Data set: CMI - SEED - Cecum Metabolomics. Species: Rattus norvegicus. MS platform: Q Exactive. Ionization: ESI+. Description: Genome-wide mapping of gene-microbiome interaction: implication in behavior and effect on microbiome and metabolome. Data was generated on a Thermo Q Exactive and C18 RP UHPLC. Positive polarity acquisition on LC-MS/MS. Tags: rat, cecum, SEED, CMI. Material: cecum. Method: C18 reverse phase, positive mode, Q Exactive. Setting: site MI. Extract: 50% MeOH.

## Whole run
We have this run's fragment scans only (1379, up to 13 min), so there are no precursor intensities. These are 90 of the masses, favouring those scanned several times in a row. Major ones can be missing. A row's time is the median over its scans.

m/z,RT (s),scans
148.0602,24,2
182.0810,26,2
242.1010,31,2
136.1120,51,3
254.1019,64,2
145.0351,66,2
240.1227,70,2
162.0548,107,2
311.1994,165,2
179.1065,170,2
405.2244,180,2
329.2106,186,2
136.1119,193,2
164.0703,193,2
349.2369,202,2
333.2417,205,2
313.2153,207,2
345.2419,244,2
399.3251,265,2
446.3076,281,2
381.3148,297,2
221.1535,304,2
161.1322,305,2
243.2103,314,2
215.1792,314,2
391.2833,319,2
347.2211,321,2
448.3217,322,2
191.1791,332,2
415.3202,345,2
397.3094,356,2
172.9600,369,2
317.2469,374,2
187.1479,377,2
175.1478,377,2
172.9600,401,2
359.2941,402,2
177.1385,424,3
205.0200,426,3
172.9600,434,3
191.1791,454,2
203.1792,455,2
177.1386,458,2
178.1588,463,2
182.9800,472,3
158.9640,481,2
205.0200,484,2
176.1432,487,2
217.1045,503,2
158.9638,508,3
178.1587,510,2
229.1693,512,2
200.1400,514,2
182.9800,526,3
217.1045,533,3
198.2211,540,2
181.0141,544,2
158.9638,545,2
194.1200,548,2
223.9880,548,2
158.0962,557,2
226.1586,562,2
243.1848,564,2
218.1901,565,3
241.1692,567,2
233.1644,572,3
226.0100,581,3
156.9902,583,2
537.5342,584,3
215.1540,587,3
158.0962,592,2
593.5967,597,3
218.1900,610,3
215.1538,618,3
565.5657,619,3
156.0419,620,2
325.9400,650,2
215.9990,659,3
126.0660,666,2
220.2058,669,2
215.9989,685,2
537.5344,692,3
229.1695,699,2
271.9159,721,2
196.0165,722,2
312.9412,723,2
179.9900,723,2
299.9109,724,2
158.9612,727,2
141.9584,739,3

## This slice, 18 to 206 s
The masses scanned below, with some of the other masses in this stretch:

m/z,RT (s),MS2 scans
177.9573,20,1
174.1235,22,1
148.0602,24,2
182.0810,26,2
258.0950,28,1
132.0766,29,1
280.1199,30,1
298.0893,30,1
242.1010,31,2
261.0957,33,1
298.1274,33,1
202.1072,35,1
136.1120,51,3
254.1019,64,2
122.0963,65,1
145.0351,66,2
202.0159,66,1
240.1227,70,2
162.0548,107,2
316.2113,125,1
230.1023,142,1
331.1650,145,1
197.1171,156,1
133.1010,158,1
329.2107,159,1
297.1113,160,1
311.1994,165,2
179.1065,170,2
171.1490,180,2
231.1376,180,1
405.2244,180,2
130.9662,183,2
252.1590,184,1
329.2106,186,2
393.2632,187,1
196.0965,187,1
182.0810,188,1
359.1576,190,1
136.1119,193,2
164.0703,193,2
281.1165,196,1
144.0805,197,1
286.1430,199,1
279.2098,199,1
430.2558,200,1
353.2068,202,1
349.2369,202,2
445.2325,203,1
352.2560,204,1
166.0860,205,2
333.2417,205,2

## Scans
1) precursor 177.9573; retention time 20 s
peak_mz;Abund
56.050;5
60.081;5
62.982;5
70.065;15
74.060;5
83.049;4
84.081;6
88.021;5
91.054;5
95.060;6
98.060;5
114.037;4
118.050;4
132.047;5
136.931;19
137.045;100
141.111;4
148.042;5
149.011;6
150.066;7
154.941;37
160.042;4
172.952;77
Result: Formula: undetermined. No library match.

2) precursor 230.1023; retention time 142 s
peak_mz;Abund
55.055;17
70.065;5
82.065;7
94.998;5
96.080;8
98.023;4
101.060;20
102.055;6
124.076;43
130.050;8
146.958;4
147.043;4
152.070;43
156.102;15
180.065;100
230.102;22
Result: Best ion formula, uncertain: C10H16NO5+. Estimated probability 0.66.
Candidates for C10H15NO5 [M+H]+, with the chance of each: COC(=O)C=CC(=O)NC(C(=O)O)C(C)C: 0.16 | other: 0.84
Assigned peaks: 55.055: C4H7+ | 70.065: C4H8N+ | 82.065: C5H8N+ | 96.080: C6H10N+ | 98.023: C4H4NO2+ | 101.060: C5H9O2+ | 102.055: C4H8NO2+ | 124.076: C7H10NO+ | 130.050: C5H8NO3+ | 152.070: C8H10NO2+ loss of C2H6O3 | 156.102: C8H14NO2+ loss of C2H2O3 | 180.065: C9H10NO3+ | 230.102: C10H16NO5+ precursor

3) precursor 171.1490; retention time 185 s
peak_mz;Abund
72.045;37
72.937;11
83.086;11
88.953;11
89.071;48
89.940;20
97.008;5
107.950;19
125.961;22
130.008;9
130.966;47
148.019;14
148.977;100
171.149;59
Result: Best ion formula, uncertain: C9H19N2O+. Some main peaks are unassigned, so the spectrum may be mixed.

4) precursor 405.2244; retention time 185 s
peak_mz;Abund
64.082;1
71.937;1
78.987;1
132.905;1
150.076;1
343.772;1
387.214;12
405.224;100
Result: Best ion formula, uncertain: C21H34NaO6+. Estimated probability 0.83.
Candidates for C21H34O6 [M+Na]+, with the chance of each: Stemphyloxin I, CCC(CO)C1C(C)(O)C(=O)C2CC(C)(O)CC(C)C2C1(C)C(=O)C=CO: 0.25 | Bicycloalternarene B, CC(=CCCC(C)(O)C1CC2=C(CCC(O)C2=O)O1)CCC(O)C(C)(C)O: 0.04 | Bicycloalternarene A, CC(C)=CCCC(C)(O)C(O)CCC(C)(O)C1CC2=C(CCC(O)C2=O)O1: 0.03 | other: 0.68
Assigned peaks: 387.214: C21H32NaO5+ loss of H2O | 405.224: C21H34NaO6+ precursor

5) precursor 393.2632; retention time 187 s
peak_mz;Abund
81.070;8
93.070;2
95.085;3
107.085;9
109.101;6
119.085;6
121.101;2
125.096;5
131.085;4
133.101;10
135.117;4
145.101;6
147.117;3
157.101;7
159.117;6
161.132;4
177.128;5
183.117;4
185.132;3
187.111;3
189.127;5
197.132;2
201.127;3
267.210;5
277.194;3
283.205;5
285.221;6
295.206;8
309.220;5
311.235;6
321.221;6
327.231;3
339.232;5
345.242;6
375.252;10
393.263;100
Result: Best ion formula, uncertain: C23H37O5+. Estimated probability 0.88.
Candidates for C23H36O5 [M+H]+, with the chance of each: CC12CCC(O)CC1CC1(OCCO1)C1C2CCC2(C)C1CCC21OCCO1: 0.08 | CC12CCC3C(CC4(OCCO4)C4CC5(CCC34C)OCCO5)C1CCC2O: 0.04 | CC12CCC3(CC1C(O)CC1C2CCC2(C)C1CCC21OCCO1)OCCO3 (in silico): 0.03 | other: 0.85
Assigned peaks: 81.070: C6H9+ | 93.070: C7H9+ | 95.085: C7H11+ | 107.085: C8H11+ | 109.101: C8H13+ | 119.085: C9H11+ | 121.101: C9H13+ | 125.096: C8H13O+ | 131.085: C10H11+ | 133.101: C10H13+ | 135.117: C10H15+ | 145.101: C11H13+ | 147.117: C11H15+ | 157.101: C12H13+ | 159.117: C12H15+ | 161.132: C12H17+ | 177.128: C12H17O+ | 183.117: C14H15+ | 185.132: C14H17+ | 187.111: C13H15O+ | 189.127: C13H17O+ | 197.132: C15H17+ | 201.127: C14H17O+ | 267.210: C20H27+ | 277.194: C21H25+ | 283.205: C20H27O+ | 285.221: C20H29O+ | 295.206: C21H27O+ | 309.220: C22H29O+ | 321.221: C23H29O+ | 327.231: C22H31O2+ | 339.232: C23H31O2+ loss of 3 H2O | 345.242: C22H33O3+ loss of CH4O2 | 375.252: C23H35O4+ loss of H2O | 393.263: C23H37O5+ precursor

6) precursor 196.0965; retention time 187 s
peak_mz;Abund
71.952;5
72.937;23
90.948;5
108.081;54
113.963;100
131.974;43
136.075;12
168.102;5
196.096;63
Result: Best ion formula, uncertain: C10H14NO3+. Some main peaks are unassigned, so the spectrum may be mixed.

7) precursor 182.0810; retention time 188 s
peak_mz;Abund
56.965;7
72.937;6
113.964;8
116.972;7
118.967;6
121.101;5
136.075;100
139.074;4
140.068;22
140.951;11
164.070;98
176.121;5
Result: Ion C9H12NO3+, likely [M+H]+ of C9H11NO3; structure open. Estimated probability 0.88.
Candidates for C9H11NO3 [M+H]+, with the chance of each: Tyrosine, NC(Cc1ccc(O)cc1)C(=O)O: 0.13 | other: 0.87
Assigned peaks: 136.075: C8H10NO+ loss of CH2O2 | 164.070: C9H10NO2+ loss of H2O

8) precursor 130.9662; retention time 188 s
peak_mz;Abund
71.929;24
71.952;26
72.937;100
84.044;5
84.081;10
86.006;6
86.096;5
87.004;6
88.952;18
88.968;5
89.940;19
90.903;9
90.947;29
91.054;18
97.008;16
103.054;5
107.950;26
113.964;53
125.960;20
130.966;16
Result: Reads as inorganic or metal-containing ion. Estimated probability 0.80.

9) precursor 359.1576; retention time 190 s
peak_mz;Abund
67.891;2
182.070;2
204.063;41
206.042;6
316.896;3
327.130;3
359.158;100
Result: Ion C17H24N2NaO5+, likely [M+Na]+ of C17H24N2O5; structure open. Estimated probability 0.81.
Assigned peaks: 204.063: C9H11NNaO3+ | 206.042: C8H9NNaO4+ | 327.130: C16H20N2NaO4+ loss of CH4O | 359.158: C17H24N2NaO5+ precursor

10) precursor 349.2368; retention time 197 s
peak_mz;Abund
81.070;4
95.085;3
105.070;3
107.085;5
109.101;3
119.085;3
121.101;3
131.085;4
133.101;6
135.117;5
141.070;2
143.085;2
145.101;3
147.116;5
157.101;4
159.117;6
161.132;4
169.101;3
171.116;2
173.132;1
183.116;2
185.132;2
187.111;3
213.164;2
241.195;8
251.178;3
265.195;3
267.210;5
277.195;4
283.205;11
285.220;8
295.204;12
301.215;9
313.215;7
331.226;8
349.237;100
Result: [M+H]+ of C21H32O4; best candidate, uncertain: Alfadolone, CC12CC(=O)C3C(CCC4CC(O)CCC43C)C1CCC2C(=O)CO. Estimated probability 0.61. Likely class: Steroids and steroid derivatives.
Candidates for C21H32O4 [M+H]+, with the chance of each: Alfadolone, CC12CC(=O)C3C(CCC4CC(O)CCC43C)C1CCC2C(=O)CO: 0.61 | CC(=O)C1(O)CCC2C3CCC4CC(O)CCC4(C)C3C(=O)CC21C: 0.07 | CC12CCCCC1CCC1C2C2CC3(C(O)O2)C(C(=O)CO)CCC13: 0.05 | CC12CCC(O)CC1CCC1C2C(=O)CC2(C)C1CCC(=O)C2(C)O: 0.04 | other: 0.23
Assigned peaks: 81.070: C6H9+ | 95.085: C7H11+ | 105.070: C8H9+ | 107.085: C8H11+ | 109.101: C8H13+ | 119.085: C9H11+ | 121.101: C9H13+ | 131.085: C10H11+ | 133.101: C10H13+ | 135.117: C10H15+ | 141.070: C11H9+ | 143.085: C11H11+ | 145.101: C11H13+ | 147.116: C11H15+ | 157.101: C12H13+ | 159.117: C12H15+ | 161.132: C12H17+ | 169.101: C13H13+ | 171.116: C13H15+ | 173.132: C13H17+ | 183.116: C14H15+ | 185.132: C14H17+ | 187.111: C13H15O+ | 213.164: C16H21+ | 241.195: C18H25+ | 251.178: C19H23+ | 265.195: C20H25+ | 267.210: C20H27+ | 277.195: C21H25+ | 283.205: C20H27O+ | 285.220: C20H29O+ loss of CH2O2 + H2O | 295.204: C21H27O+ loss of 3 H2O | 301.215: C20H29O2+ loss of CH4O2 | 313.215: C21H29O2+ loss of 2 H2O | 331.226: C21H31O3+ loss of H2O | 349.237: C21H33O4+ precursor

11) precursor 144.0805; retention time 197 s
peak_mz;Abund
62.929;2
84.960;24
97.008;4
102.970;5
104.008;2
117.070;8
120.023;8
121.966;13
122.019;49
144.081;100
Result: Ion formula C10H10N+; adduct and structure open. Possibly formed in the source.

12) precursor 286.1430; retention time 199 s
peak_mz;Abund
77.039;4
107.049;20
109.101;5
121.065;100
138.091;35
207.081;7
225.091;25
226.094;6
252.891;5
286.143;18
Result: [M+H]+ of C17H19NO3, probably 3-(4-hydroxyphenyl)-N-[2-(4-hydroxyphenyl)ethyl]propanamide, O=C(CCc1ccc(O)cc1)NCCc1ccc(O)cc1. Estimated probability 0.71. Likely class: Phenols.
Candidates for C17H19NO3 [M+H]+, with the chance of each: 3-(4-hydroxyphenyl)-N-[2-(4-hydroxyphenyl)ethyl]propanamide, O=C(CCc1ccc(O)cc1)NCCc1ccc(O)cc1: 0.71 | other: 0.29
Assigned peaks: 77.039: C6H5+ phenyl | 107.049: C7H7O+ hydroxybenzyl | 109.101: C8H13+ | 121.065: C8H9O+ (piece *CCc1ccc(O)cc1) | 138.091: C8H12NO+ (piece *NCCc1ccc(O)cc1) | 225.091: C15H13O2+ loss of C2H7NO | 286.143: C17H20NO3+ precursor

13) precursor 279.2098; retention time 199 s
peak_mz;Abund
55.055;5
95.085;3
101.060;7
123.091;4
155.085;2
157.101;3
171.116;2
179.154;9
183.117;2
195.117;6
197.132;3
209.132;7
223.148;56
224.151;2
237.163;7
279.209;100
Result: Best ion formula, uncertain: C21H27+. Possibly formed in the source. Estimated probability 0.53.
Assigned peaks: 55.055: C4H7+ | 95.085: C7H11+ | 155.085: C12H11+ | 157.101: C12H13+ | 171.116: C13H15+ | 183.117: C14H15+ loss of C7H12 | 195.117: C15H15+ loss of C6H12 | 197.132: C15H17+ loss of C6H10 | 209.132: C16H17+ loss of C5H10 | 223.148: C17H19+ loss of C4H8 | 237.163: C18H21+ loss of C3H6 | 279.209: C21H27+ precursor

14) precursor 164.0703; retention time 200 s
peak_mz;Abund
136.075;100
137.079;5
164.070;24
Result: Ion formula C9H10NO2+; adduct and structure open. A better scan would help confirm this. Estimated probability 0.97.
Assigned peaks: 136.075: C8H10NO+ loss of CO | 164.070: C9H10NO2+ precursor

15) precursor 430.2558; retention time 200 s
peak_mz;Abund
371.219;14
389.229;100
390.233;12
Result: Best ion formula, uncertain: C23H37NNaO5+. Another ion of the same compound would help confirm this. Estimated probability 0.75.
Assigned peaks: 371.219: C21H32NaO4+ loss of C2H5NO | 389.229: C21H34NaO5+ loss of C2H3N

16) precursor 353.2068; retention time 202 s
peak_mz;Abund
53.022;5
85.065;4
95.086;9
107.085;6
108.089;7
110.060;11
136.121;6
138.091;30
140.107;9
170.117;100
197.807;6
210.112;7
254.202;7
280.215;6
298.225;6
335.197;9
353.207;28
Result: Best ion formula, uncertain: C21H30NaO3+. Another ion of the same compound would help confirm this. Some main peaks are unassigned, so the spectrum may be mixed.

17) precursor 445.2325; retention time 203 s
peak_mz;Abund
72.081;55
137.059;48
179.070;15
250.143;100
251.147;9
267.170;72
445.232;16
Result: [M+H]+ of C24H32N2O6; best candidate, uncertain: JBIR-94, COc1cc(CCC(=O)NCCCCNC(=O)CCc2ccc(O)c(OC)c2)ccc1O. Estimated probability 0.70. Likely class: Phenols.
Candidates for C24H32N2O6 [M+H]+, with the chance of each: JBIR-94, COc1cc(CCC(=O)NCCCCNC(=O)CCc2ccc(O)c(OC)c2)ccc1O: 0.70 | other: 0.30
Assigned peaks: 72.081: C4H10N+ | 137.059: C8H9O2+ | 179.070: C10H11O3+ | 250.143: C14H20NO3+ | 267.170: C14H23N2O3+ | 445.232: C24H33N2O6+ precursor

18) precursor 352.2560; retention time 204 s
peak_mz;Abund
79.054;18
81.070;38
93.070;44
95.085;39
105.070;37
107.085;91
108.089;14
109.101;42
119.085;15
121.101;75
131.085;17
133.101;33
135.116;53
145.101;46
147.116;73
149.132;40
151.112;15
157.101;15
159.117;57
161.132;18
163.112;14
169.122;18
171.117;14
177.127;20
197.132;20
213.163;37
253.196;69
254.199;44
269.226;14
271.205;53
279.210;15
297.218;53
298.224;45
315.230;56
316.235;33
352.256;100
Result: Losses from the precursor: 2 H2O to 316.235, 3 H2O to 298.224. Low-mass fragments fit 169.122 C10H17O2+, 151.112 C10H15O+, 149.132 C11H17+, 147.116 C11H15+, 145.101 C11H13+, 135.116 C10H15+, 133.101 C10H13+, 131.085 C10H11+, 121.101 C9H13+, 119.085 C9H11+, 109.101 C8H13+, 107.085 C8H11+, 105.070 C8H9+, 95.085 C7H11+, 93.070 C7H9+, 81.070 C6H9+, 79.054 C6H7+. Formula: undetermined. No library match.

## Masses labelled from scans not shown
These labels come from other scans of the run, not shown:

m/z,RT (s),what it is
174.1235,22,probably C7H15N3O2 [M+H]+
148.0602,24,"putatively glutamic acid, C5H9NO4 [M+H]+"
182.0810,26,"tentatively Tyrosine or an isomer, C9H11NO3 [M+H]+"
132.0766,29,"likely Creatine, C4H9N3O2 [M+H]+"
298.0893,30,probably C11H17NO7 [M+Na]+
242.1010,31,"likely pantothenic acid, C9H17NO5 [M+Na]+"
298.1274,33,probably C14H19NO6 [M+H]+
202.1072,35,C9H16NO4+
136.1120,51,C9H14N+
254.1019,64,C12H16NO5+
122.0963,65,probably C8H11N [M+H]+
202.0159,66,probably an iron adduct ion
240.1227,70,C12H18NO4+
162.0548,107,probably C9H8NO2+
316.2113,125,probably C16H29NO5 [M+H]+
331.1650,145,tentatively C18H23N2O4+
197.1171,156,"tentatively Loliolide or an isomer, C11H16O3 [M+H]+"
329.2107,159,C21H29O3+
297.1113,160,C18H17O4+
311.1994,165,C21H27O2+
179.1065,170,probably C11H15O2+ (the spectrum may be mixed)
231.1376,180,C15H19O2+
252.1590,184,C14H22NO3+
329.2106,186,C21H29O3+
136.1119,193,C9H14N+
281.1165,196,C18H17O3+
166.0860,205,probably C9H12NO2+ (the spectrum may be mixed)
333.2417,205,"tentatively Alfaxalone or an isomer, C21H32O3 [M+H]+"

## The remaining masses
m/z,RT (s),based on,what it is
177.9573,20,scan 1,no label
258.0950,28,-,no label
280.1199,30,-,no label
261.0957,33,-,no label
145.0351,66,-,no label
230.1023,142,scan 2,tentatively C10H16NO5+
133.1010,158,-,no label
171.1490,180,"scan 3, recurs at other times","tentatively C9H19N2O+ (the spectrum may be mixed) (perhaps background, or a peak's tail)"
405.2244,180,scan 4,tentatively C21H34NaO6+
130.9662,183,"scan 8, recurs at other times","probably an inorganic or metal-containing ion (perhaps background, or a peak's tail)"
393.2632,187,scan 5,tentatively C23H37O5+
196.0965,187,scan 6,tentatively C10H14NO3+ (the spectrum may be mixed)
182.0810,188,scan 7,probably C9H11NO3 [M+H]+
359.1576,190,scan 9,probably C17H24N2O5 [M+Na]+
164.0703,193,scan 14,probably C9H10NO2+
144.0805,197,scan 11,probably C10H10N+
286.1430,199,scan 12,"likely 3-(4-hydroxyphenyl)-N-[2-(4-hydroxyphenyl)ethyl]propanamide, C17H19NO3 [M+H]+"
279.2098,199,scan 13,tentatively C21H27+
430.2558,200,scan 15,tentatively C23H37NNaO5+
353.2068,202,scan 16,tentatively C21H30NaO3+ (the spectrum may be mixed)
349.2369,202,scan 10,"tentatively Alfadolone, C21H32O4 [M+H]+"
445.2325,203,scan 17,"tentatively JBIR-94, C24H32N2O6 [M+H]+"
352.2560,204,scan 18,no label